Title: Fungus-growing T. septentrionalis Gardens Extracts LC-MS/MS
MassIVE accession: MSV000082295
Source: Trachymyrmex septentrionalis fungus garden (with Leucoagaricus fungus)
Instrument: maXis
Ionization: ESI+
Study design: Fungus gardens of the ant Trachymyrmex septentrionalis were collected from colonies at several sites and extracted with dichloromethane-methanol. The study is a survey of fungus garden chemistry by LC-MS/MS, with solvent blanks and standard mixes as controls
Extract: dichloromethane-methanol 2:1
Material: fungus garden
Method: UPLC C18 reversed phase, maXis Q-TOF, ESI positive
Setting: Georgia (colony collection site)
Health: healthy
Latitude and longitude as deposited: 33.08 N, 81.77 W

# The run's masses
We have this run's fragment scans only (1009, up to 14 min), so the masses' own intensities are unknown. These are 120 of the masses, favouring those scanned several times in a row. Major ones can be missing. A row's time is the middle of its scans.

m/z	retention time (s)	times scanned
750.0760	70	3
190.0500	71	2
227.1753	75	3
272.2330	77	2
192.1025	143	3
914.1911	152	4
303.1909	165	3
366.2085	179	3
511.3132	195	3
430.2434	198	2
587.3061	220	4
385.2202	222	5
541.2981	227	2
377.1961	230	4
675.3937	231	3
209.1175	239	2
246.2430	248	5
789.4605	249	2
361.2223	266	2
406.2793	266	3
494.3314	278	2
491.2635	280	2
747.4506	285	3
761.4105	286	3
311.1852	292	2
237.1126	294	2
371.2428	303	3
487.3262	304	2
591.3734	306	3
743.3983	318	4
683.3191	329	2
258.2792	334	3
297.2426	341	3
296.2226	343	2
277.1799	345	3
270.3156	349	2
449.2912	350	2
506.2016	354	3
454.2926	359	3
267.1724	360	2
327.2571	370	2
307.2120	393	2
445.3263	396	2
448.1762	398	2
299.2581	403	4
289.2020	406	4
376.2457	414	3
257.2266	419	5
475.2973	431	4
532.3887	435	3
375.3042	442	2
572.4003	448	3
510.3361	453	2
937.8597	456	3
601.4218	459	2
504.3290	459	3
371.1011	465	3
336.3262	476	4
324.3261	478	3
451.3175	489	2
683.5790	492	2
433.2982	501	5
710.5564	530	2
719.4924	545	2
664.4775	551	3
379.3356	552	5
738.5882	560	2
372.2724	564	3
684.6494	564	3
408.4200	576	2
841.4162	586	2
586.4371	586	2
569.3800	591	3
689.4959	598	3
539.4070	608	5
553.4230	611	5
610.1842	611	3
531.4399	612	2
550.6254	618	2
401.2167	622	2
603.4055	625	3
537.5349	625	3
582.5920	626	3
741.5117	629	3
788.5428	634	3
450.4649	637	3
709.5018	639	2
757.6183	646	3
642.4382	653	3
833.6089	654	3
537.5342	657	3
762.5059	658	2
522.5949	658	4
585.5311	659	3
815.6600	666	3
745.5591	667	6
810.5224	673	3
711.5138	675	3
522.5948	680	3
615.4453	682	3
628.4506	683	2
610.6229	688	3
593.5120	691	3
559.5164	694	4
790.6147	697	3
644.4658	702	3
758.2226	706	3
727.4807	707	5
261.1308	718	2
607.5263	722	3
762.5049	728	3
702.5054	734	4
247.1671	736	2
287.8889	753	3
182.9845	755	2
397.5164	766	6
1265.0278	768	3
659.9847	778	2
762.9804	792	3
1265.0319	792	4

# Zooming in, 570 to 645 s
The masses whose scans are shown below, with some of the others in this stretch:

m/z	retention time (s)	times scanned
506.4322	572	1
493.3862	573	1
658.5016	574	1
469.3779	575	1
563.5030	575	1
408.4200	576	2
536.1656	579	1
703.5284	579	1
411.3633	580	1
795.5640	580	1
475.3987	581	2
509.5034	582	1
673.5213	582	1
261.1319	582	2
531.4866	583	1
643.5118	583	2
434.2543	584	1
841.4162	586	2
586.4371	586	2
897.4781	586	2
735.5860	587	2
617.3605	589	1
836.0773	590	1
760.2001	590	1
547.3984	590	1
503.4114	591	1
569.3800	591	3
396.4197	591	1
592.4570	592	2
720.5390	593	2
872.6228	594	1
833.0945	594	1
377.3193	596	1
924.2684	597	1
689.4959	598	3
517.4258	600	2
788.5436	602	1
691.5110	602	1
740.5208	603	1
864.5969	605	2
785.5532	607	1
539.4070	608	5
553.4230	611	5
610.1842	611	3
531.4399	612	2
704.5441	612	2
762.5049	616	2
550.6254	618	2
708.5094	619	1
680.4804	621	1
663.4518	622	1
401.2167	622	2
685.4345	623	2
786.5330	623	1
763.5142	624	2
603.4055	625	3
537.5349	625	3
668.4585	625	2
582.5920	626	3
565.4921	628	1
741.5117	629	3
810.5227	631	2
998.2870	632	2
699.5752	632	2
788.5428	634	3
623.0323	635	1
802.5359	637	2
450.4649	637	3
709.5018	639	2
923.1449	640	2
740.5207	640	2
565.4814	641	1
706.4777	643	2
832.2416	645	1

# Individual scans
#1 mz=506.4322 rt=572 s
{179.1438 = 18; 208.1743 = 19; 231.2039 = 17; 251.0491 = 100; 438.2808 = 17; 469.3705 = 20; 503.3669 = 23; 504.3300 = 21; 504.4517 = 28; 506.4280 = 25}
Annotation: Unassigned.

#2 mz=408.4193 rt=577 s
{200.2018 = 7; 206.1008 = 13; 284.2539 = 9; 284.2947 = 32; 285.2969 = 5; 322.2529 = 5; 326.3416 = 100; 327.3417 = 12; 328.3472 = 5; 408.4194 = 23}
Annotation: Ion C27H54NO+, likely [M+H]+ of C27H53NO; structure open. Likely class: Fatty Acyls.
Peaks:
- 408.4194: C27H54NO+ precursor
- 326.3416: C21H44NO+ loss of C6H10
- 284.2947: C18H38NO+ loss of C9H16
- 200.2018: C12H26NO+

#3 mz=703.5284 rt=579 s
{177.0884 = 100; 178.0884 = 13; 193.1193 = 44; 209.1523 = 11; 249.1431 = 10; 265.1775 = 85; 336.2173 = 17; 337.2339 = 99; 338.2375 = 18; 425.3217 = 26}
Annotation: Candidate ion formulas, none certain: C38H75N2O7S+ 0.16.

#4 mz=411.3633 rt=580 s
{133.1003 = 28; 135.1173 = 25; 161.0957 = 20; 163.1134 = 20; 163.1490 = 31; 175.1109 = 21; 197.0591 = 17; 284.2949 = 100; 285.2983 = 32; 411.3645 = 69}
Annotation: Tentative composition C29H47O+. A better scan would help confirm this. Some main peaks are unassigned, so the spectrum may be mixed.

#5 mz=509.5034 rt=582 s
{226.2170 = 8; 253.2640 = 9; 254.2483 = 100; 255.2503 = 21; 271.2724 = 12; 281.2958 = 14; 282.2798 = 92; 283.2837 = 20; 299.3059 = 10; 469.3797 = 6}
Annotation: Tentatively N-[2-(tetradecanoylamino)ethyl]hexadecanamide, CCCCCCCCCCCCCCCC(=O)NCCNC(=O)CCCCCCCCCCCCC or a related isomer (C32H64N2O2, [M+H]+). Likely class: Fatty Acyls.
Peaks:
- 299.3059: C18H39N2O+
- 282.2798: C18H36NO+
- 281.2958: C18H37N2+
- 254.2483: C16H32NO+
- 253.2640: C16H33N2+
- 226.2170: C14H28NO+

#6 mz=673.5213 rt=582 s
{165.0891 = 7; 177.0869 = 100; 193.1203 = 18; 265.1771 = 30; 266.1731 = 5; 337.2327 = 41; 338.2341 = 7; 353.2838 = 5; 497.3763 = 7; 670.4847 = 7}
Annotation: Candidate ion formulas, none certain: C35H75N2NaO6P+ 0.09.

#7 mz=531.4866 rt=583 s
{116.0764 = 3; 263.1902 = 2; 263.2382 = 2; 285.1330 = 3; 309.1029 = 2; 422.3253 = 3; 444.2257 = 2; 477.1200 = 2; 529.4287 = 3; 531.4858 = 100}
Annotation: Elutes with scan 5, and together they fit one molecule, C32H64N2O2, as [M+H]+ there and [M+Na]+ here. The ion is then C32H64N2NaO2+.

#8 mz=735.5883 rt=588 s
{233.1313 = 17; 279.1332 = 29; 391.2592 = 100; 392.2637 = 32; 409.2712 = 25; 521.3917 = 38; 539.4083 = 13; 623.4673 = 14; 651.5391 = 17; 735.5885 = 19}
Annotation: Tentative composition C43H79N2O7+.
Peaks:
- 735.5885: C43H79N2O7+ precursor
- 623.4673: C35H63N2O7+ loss of C8H16
- 539.4083: C30H55N2O6+ loss of C13H24O
- 521.3917: C30H53N2O5+
- 409.2712: C22H37N2O5+
- 391.2592: C22H35N2O4+
- 279.1332: C14H19N2O4+
- 233.1313: C18H17+

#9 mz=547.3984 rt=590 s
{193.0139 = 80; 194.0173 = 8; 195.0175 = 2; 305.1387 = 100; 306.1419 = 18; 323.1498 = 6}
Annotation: Ion C33H55O6+, likely [M+H]+ of C33H54O6; structure open. Likely class: Benzene and substituted derivatives.
Peaks:
- 323.1498: C17H23O6+
- 305.1387: C17H21O5+
- 193.0139: C9H5O5+
Chance of each structure for C33H54O6 [M+H]+:
- Tris(2-ethylhexyl)trimellitate, CCCCC(CC)COC(=O)c1ccc(C(=O)OCC(CC)CCCC)c(C(=O)OCC(CC)CCCC)c1: 0.27
- trioctyl benzene-1,2,4-tricarboxylate, CCCCCCCCOC(=O)c1ccc(C(=O)OCCCCCCCC)c(C(=O)OCCCCCCCC)c1: 0.19
- tris(6-methylheptyl) benzene-1,2,4-tricarboxylate, CC(C)CCCCCOC(=O)c1ccc(C(=O)OCCCCCC(C)C)c(C(=O)OCCCCCC(C)C)c1: 0.05
- trioctan-2-yl benzene-1,2,4-tricarboxylate, CCCCCCC(C)OC(=O)c1ccc(C(=O)OC(C)CCCCCC)c(C(=O)OC(C)CCCCCC)c1: 0.04
- none of these: 0.45

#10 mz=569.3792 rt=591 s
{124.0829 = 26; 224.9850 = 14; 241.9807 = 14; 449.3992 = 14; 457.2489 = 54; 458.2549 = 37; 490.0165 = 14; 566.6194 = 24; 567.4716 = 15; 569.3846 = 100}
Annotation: Comes out with scan 9, and together they fit one molecule, C33H54O6, as [M+H]+ there and [M+Na]+ here. The ion is then C33H54NaO6+.

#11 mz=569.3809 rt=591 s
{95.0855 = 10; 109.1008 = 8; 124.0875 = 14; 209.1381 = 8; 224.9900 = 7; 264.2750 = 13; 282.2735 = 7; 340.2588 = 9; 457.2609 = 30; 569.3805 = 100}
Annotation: Elutes with scan 9, and together they fit one molecule, C33H54O6, as [M+H]+ there and [M+Na]+ here. The ion is then C33H54NaO6+.

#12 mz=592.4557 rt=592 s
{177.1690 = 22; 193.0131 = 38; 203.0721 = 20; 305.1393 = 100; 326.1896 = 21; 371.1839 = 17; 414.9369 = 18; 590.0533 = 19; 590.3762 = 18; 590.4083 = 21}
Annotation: Tentative composition C35H62NO6+. Some main peaks are unassigned, so the spectrum may be mixed.

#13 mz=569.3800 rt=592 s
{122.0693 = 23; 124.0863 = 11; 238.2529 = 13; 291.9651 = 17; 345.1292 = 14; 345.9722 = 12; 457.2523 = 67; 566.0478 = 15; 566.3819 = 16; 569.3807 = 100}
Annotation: Comes out with scan 9, and together they fit one molecule, C33H54O6, as [M+H]+ there and [M+Na]+ here. So this ion is probably C33H54NaO6+.

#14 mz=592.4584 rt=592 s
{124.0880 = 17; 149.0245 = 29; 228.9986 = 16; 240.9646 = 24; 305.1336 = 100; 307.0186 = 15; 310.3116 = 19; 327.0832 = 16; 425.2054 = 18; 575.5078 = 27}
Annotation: Tentative composition C35H62NO6+.

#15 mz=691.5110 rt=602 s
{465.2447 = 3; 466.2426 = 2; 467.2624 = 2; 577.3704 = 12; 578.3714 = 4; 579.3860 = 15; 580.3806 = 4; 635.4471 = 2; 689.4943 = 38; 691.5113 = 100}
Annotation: Candidate ion formulas, none certain: C39H72NaO8+ 0.14.

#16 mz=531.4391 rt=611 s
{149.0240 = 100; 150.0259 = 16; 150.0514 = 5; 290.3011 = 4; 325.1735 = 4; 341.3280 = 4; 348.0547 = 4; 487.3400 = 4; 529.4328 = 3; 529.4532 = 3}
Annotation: Tentative composition C34H59O4+.
Peaks:
- 149.0240: C8H5O3+

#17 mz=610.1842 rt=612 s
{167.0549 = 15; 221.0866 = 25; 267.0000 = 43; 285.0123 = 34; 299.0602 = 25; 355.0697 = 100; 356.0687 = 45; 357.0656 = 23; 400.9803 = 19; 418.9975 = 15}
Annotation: Likely siloxane background ion. A better scan would help confirm this.

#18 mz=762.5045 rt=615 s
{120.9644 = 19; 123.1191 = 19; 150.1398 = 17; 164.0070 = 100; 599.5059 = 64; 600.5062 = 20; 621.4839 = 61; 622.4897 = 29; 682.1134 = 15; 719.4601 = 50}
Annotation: Ion C41H74NNaO8P+, likely [M+Na]+ of C41H74NO8P; structure open. Likely class: Glycerophospholipids.
Peaks:
- 719.4601: C39H69NaO8P+ loss of C2H5N
- 621.4839: C39H66NaO4+ loss of C2H8NO4P
- 164.0070: C6H5NaO4+•

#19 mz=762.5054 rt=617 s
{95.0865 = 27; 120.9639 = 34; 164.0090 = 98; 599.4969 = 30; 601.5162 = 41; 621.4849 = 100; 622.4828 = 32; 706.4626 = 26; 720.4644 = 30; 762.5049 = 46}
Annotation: Tentative composition C41H74NNaO8P+.
Peaks:
- 762.5049: C41H74NNaO8P+ precursor
- 621.4849: C39H66NaO4+ loss of C2H8NO4P
- 164.0090: C2H8NNaO4P+
- 95.0865: C7H11+

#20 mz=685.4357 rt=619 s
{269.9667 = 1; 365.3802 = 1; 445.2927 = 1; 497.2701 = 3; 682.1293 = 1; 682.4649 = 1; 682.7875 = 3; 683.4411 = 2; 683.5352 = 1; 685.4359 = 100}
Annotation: Tentative composition C42H63NaO4P+. Another ion of the same compound would help confirm this.

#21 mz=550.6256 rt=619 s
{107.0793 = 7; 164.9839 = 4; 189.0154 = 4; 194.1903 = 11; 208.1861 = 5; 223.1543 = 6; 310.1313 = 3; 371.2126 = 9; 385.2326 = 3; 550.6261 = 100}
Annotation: Tentative composition C38H80N+.

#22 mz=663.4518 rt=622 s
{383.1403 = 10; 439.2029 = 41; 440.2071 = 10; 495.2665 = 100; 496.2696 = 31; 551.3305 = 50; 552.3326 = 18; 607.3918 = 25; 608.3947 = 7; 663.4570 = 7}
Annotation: Neutral formula C42H63O4P ([M+H]+); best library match Tris(2,4-di-tert-butylphenyl)phosphate, SMILES CC(C)(C)c1ccc(OP(=O)(Oc2ccc(C(C)(C)C)cc2C(C)(C)C)Oc2ccc(C(C)(C)C)cc2C(C)(C)C)c(C(C)(C)C)c1. Belongs to Organic phosphoric acids and derivatives.
Peaks:
- 663.4570: C42H64O4P+ precursor
- 607.3918: C38H56O4P+ loss of C4H8
- 551.3305: C34H48O4P+ loss of C8H16
- 495.2665: C30H40O4P+ loss of C12H24
- 439.2029: C26H32O4P+
- 383.1403: C22H24O4P+

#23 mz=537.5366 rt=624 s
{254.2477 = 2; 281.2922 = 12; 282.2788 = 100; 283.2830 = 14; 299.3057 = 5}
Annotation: Tentatively N-[2-(hexadecanoylamino)ethyl]hexadecanamide, CCCCCCCCCCCCCCCC(=O)NCCNC(=O)CCCCCCCCCCCCCCC or a related isomer (C34H68N2O2, [M+H]+). Likely class: Fatty Acyls.
Peaks:
- 299.3057: C18H39N2O+
- 282.2788: C18H36NO+

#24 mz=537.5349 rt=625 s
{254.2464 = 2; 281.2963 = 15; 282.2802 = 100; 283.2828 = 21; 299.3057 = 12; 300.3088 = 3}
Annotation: Tentatively N-[2-(hexadecanoylamino)ethyl]hexadecanamide, CCCCCCCCCCCCCCCC(=O)NCCNC(=O)CCCCCCCCCCCCCCC or a related isomer (C34H68N2O2, [M+H]+). Likely class: Fatty Acyls.
Peaks:
- 299.3057: C18H39N2O+
- 282.2802: C18H36NO+
- 281.2963: C18H37N2+

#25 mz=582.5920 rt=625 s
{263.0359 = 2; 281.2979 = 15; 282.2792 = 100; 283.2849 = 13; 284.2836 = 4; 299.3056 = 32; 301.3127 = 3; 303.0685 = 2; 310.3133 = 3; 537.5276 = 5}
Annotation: Tentatively N-[2-(hexadecanoylamino)ethyl]octadecanamide, CCCCCCCCCCCCCCCCCC(=O)NCCNC(=O)CCCCCCCCCCCCCCC or a related isomer (C36H72N2O2, [M+NH4]+).
Peaks:
- 299.3056: C18H39N2O+
- 282.2792: C18H36NO+

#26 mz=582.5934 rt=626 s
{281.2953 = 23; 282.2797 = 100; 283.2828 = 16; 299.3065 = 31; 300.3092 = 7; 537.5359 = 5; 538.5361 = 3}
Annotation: Likely N-[2-(hexadecanoylamino)ethyl]octadecanamide, CCCCCCCCCCCCCCCCCC(=O)NCCNC(=O)CCCCCCCCCCCCCCC or a close isomer (C36H72N2O2, [M+NH4]+).
Peaks:
- 537.5359: C34H69N2O2+ loss of C2H7N
- 299.3065: C18H39N2O+
- 282.2797: C18H36NO+
- 281.2953: C18H37N2+

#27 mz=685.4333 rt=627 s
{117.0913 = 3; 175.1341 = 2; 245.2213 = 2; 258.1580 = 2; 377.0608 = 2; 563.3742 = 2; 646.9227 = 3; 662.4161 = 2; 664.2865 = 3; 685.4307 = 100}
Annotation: Elutes with scan 22, and together they fit one molecule, C42H63O4P, as [M+H]+ there and [M+Na]+ here. So this ion is probably C42H63NaO4P+.

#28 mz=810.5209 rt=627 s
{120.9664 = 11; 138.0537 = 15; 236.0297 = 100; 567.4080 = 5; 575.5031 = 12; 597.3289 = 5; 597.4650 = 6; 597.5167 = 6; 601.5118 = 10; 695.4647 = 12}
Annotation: Probably PS 36:2, C42H78NO10P, as [M+Na]+.
Peaks:
- 236.0297: C5H12NNaO6P+
- 138.0537: C5H9NNaO2+

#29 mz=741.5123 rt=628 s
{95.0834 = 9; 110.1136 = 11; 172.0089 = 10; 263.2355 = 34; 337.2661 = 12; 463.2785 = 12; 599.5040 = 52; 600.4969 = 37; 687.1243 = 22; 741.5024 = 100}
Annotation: Neutral losses: C2H8NO4P to 600.4969.

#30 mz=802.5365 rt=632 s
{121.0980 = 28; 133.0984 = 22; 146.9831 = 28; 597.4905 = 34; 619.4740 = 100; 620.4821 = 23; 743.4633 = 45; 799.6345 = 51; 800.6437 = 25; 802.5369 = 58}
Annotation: Probably PC 36:5, C44H78NO8P, as [M+Na]+. Another ion of the same compound would help confirm this.
Peaks:
- 802.5369: C44H78NNaO8P+ precursor
- 743.4633: C41H69NaO8P+ loss of C3H9N

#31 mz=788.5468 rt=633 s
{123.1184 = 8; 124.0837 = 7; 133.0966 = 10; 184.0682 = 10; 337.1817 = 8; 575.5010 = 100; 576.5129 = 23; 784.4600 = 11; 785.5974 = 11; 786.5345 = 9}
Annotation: Appears at about the same time as scan 28, and the two masses fit one molecule, C42H78NO10P, as [M+Na]+ there and [M+H]+ here. That would make the ion C42H79NO10P+.
Peaks:
- 575.5010: C37H67O4+
- 337.1817: C22H25O3+

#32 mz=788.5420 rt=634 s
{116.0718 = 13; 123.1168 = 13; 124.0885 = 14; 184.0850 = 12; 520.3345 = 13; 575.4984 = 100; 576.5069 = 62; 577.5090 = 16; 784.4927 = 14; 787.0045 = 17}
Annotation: Elutes with scan 28, and together they fit one molecule, C42H78NO10P, as [M+Na]+ there and [M+H]+ here. The ion is then C42H79NO10P+.
Peaks:
- 123.1168: C9H15+

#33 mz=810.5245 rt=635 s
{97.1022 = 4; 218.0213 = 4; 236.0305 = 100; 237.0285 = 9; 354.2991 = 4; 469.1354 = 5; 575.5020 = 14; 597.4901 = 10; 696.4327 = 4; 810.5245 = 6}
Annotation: Ion C42H78NNaO10P+, likely [M+Na]+ of C42H78NO10P; structure open. Likely class: Glycerophospholipids.
Peaks:
- 810.5245: C42H78NNaO10P+ precursor
- 237.0285: C9H11NaO4P+
- 97.1022: C7H13+
Chance of each structure for C42H78NO10P [M+Na]+:
- CCCCCC=CCC=CCCCCCCCC(=O)OC(COC(=O)CCCCCCCCCCCCCCC)COP(=O)(O)OCCNC(C)C(=O)O: 0.46
- none of these: 0.54

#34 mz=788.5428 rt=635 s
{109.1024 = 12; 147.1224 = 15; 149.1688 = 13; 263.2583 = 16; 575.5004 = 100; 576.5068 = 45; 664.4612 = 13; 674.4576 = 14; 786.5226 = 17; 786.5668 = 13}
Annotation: Appears at about the same time as scan 28, and together they fit one molecule, C42H78NO10P, as [M+Na]+ there and [M+H]+ here. So this ion is probably C42H79NO10P+.
Peaks:
- 674.4576: C39H65NO6P+
- 575.5004: C37H67O4+
- 109.1024: C8H13+

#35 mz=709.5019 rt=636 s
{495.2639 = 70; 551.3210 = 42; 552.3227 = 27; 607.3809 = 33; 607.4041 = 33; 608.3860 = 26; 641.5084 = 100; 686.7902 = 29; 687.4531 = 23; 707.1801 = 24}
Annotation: Tentative composition C37H74O10P+. Another ion of the same compound would help confirm this. Some main peaks are unassigned, so the spectrum may be mixed.

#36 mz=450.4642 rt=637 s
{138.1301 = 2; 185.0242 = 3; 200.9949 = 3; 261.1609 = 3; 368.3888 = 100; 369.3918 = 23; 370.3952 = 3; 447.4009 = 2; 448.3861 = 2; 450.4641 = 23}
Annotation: Tentative composition C30H60NO+. A better scan would help confirm this.
Peaks:
- 450.4641: C30H60NO+ precursor
- 368.3888: C24H50NO+ loss of C6H10

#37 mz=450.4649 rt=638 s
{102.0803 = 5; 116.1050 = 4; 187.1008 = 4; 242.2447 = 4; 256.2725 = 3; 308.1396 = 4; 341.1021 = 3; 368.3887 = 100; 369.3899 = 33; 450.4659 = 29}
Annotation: Tentative composition C30H60NO+. A better scan would help confirm this.
Peaks:
- 450.4659: C30H60NO+ precursor
- 368.3887: C24H50NO+ loss of C6H10

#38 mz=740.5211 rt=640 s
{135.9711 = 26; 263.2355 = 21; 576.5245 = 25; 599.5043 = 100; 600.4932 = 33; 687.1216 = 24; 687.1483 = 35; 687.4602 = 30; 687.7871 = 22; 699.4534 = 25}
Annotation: PE 36:4, C41H74NO8P, [M+H]+; phosphatidylethanolamine by its class-specific fragments.
Peaks:
- 599.5043: C39H67O4+ loss of C2H8NO4P
- 263.2355: C18H31O+

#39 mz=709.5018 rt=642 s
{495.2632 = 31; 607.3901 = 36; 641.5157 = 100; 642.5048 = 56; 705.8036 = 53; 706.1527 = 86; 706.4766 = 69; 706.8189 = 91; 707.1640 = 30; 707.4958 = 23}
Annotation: Tentative composition C37H74O10P+. Another ion of the same compound would help confirm this. Some main peaks are unassigned, so the spectrum may be mixed.

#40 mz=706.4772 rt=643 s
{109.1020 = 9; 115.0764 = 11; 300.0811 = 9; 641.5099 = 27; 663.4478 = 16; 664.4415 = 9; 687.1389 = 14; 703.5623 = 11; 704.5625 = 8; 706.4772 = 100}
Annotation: Fragments with one fitting formula: 115.0764 C6H11O2+, 109.1020 C8H13+.

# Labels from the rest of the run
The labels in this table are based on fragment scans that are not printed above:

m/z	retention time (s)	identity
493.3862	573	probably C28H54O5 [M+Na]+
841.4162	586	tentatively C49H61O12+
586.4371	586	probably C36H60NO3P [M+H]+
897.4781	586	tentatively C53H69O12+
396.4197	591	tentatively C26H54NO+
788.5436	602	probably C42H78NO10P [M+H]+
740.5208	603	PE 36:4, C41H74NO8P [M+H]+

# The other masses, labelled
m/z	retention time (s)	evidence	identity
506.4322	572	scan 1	unlabelled
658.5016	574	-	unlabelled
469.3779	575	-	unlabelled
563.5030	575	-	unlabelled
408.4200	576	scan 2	probably C27H53NO [M+H]+
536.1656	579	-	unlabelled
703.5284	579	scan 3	unlabelled
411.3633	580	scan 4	tentatively C29H47O+ (the spectrum may be mixed)
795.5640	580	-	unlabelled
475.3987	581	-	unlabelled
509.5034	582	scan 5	tentatively N-[2-(tetradecanoylamino)ethyl]hexadecanamide or an isomer, C32H64N2O2 [M+H]+, usually a lab contaminant
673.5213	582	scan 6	unlabelled
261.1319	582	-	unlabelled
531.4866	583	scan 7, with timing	probably [M+Na]+ of the molecule that gives 509.5034 (C32H64N2O2), usually a lab contaminant
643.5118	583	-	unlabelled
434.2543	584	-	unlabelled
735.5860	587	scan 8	tentatively C43H79N2O7+
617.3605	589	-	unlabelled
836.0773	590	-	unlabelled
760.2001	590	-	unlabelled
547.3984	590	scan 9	probably C33H54O6 [M+H]+
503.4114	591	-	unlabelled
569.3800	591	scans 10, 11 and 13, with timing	probably [M+Na]+ of the molecule that gives 547.3984 (C33H54O6)
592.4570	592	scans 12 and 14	tentatively C35H62NO6+ (the spectrum may be mixed)
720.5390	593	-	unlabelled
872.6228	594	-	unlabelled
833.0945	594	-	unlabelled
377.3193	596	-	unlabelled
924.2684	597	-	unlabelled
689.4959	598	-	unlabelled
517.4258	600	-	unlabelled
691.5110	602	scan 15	unlabelled
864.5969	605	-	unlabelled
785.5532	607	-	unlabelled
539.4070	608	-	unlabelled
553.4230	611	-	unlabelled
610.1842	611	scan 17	probably a siloxane background ion
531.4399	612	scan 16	tentatively C34H59O4+
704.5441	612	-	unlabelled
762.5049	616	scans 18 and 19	probably C41H74NO8P [M+Na]+
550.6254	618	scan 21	tentatively C38H80N+
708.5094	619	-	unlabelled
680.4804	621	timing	probably [M+NH4]+ of the molecule that gives 663.4518 (putatively Tris(2,4-di-tert-butylphenyl)phosphate), usually a lab contaminant
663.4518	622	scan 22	putatively Tris(2,4-di-tert-butylphenyl)phosphate, C42H63O4P [M+H]+, usually a lab contaminant
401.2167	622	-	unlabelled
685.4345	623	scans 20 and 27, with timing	probably [M+Na]+ of the molecule that gives 663.4518 (putatively Tris(2,4-di-tert-butylphenyl)phosphate), usually a lab contaminant
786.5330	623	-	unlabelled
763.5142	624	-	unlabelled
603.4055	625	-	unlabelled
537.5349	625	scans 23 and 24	tentatively N-[2-(hexadecanoylamino)ethyl]hexadecanamide or an isomer, C34H68N2O2 [M+H]+, usually a lab contaminant
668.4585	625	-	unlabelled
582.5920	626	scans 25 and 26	likely N-[2-(hexadecanoylamino)ethyl]octadecanamide or an isomer, C36H72N2O2 [M+NH4]+, usually a lab contaminant
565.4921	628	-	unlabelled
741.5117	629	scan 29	unlabelled
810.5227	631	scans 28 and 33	likely PS 36:2, C42H78NO10P [M+Na]+
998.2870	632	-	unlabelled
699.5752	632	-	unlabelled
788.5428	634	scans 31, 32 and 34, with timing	probably [M+H]+ of the molecule that gives 810.5227 (likely PS 36:2)
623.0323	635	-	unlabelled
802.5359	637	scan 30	likely PC 36:5, C44H78NO8P [M+Na]+
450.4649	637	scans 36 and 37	tentatively C30H60NO+
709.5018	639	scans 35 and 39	tentatively C37H74O10P+ (the spectrum may be mixed)
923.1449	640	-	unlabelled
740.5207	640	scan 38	PE 36:4, C41H74NO8P [M+H]+
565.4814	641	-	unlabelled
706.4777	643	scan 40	unlabelled
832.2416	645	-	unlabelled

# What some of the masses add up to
- At 582 s, 2 masses probably come from one molecule, tentatively N-[2-(tetradecanoylamino)ethyl]hexadecanamide or an isomer (C32H64N2O2), usually a lab contaminant: 509.5034 [M+H]+ and 531.4866 [M+Na]+.
- At 590 s, 2 masses probably come from one molecule, C33H54O6: 547.3984 [M+H]+ and 569.3800 [M+Na]+.
- At 622 s, 3 masses probably come from one molecule, putatively Tris(2,4-di-tert-butylphenyl)phosphate (C42H63O4P), usually a lab contaminant: 663.4518 [M+H]+, 685.4345 [M+Na]+ and 680.4804 [M+NH4]+.
- At 631 s, 2 masses probably come from one molecule, likely PS 36:2 (C42H78NO10P): 810.5227 [M+Na]+ and 788.5428 [M+H]+.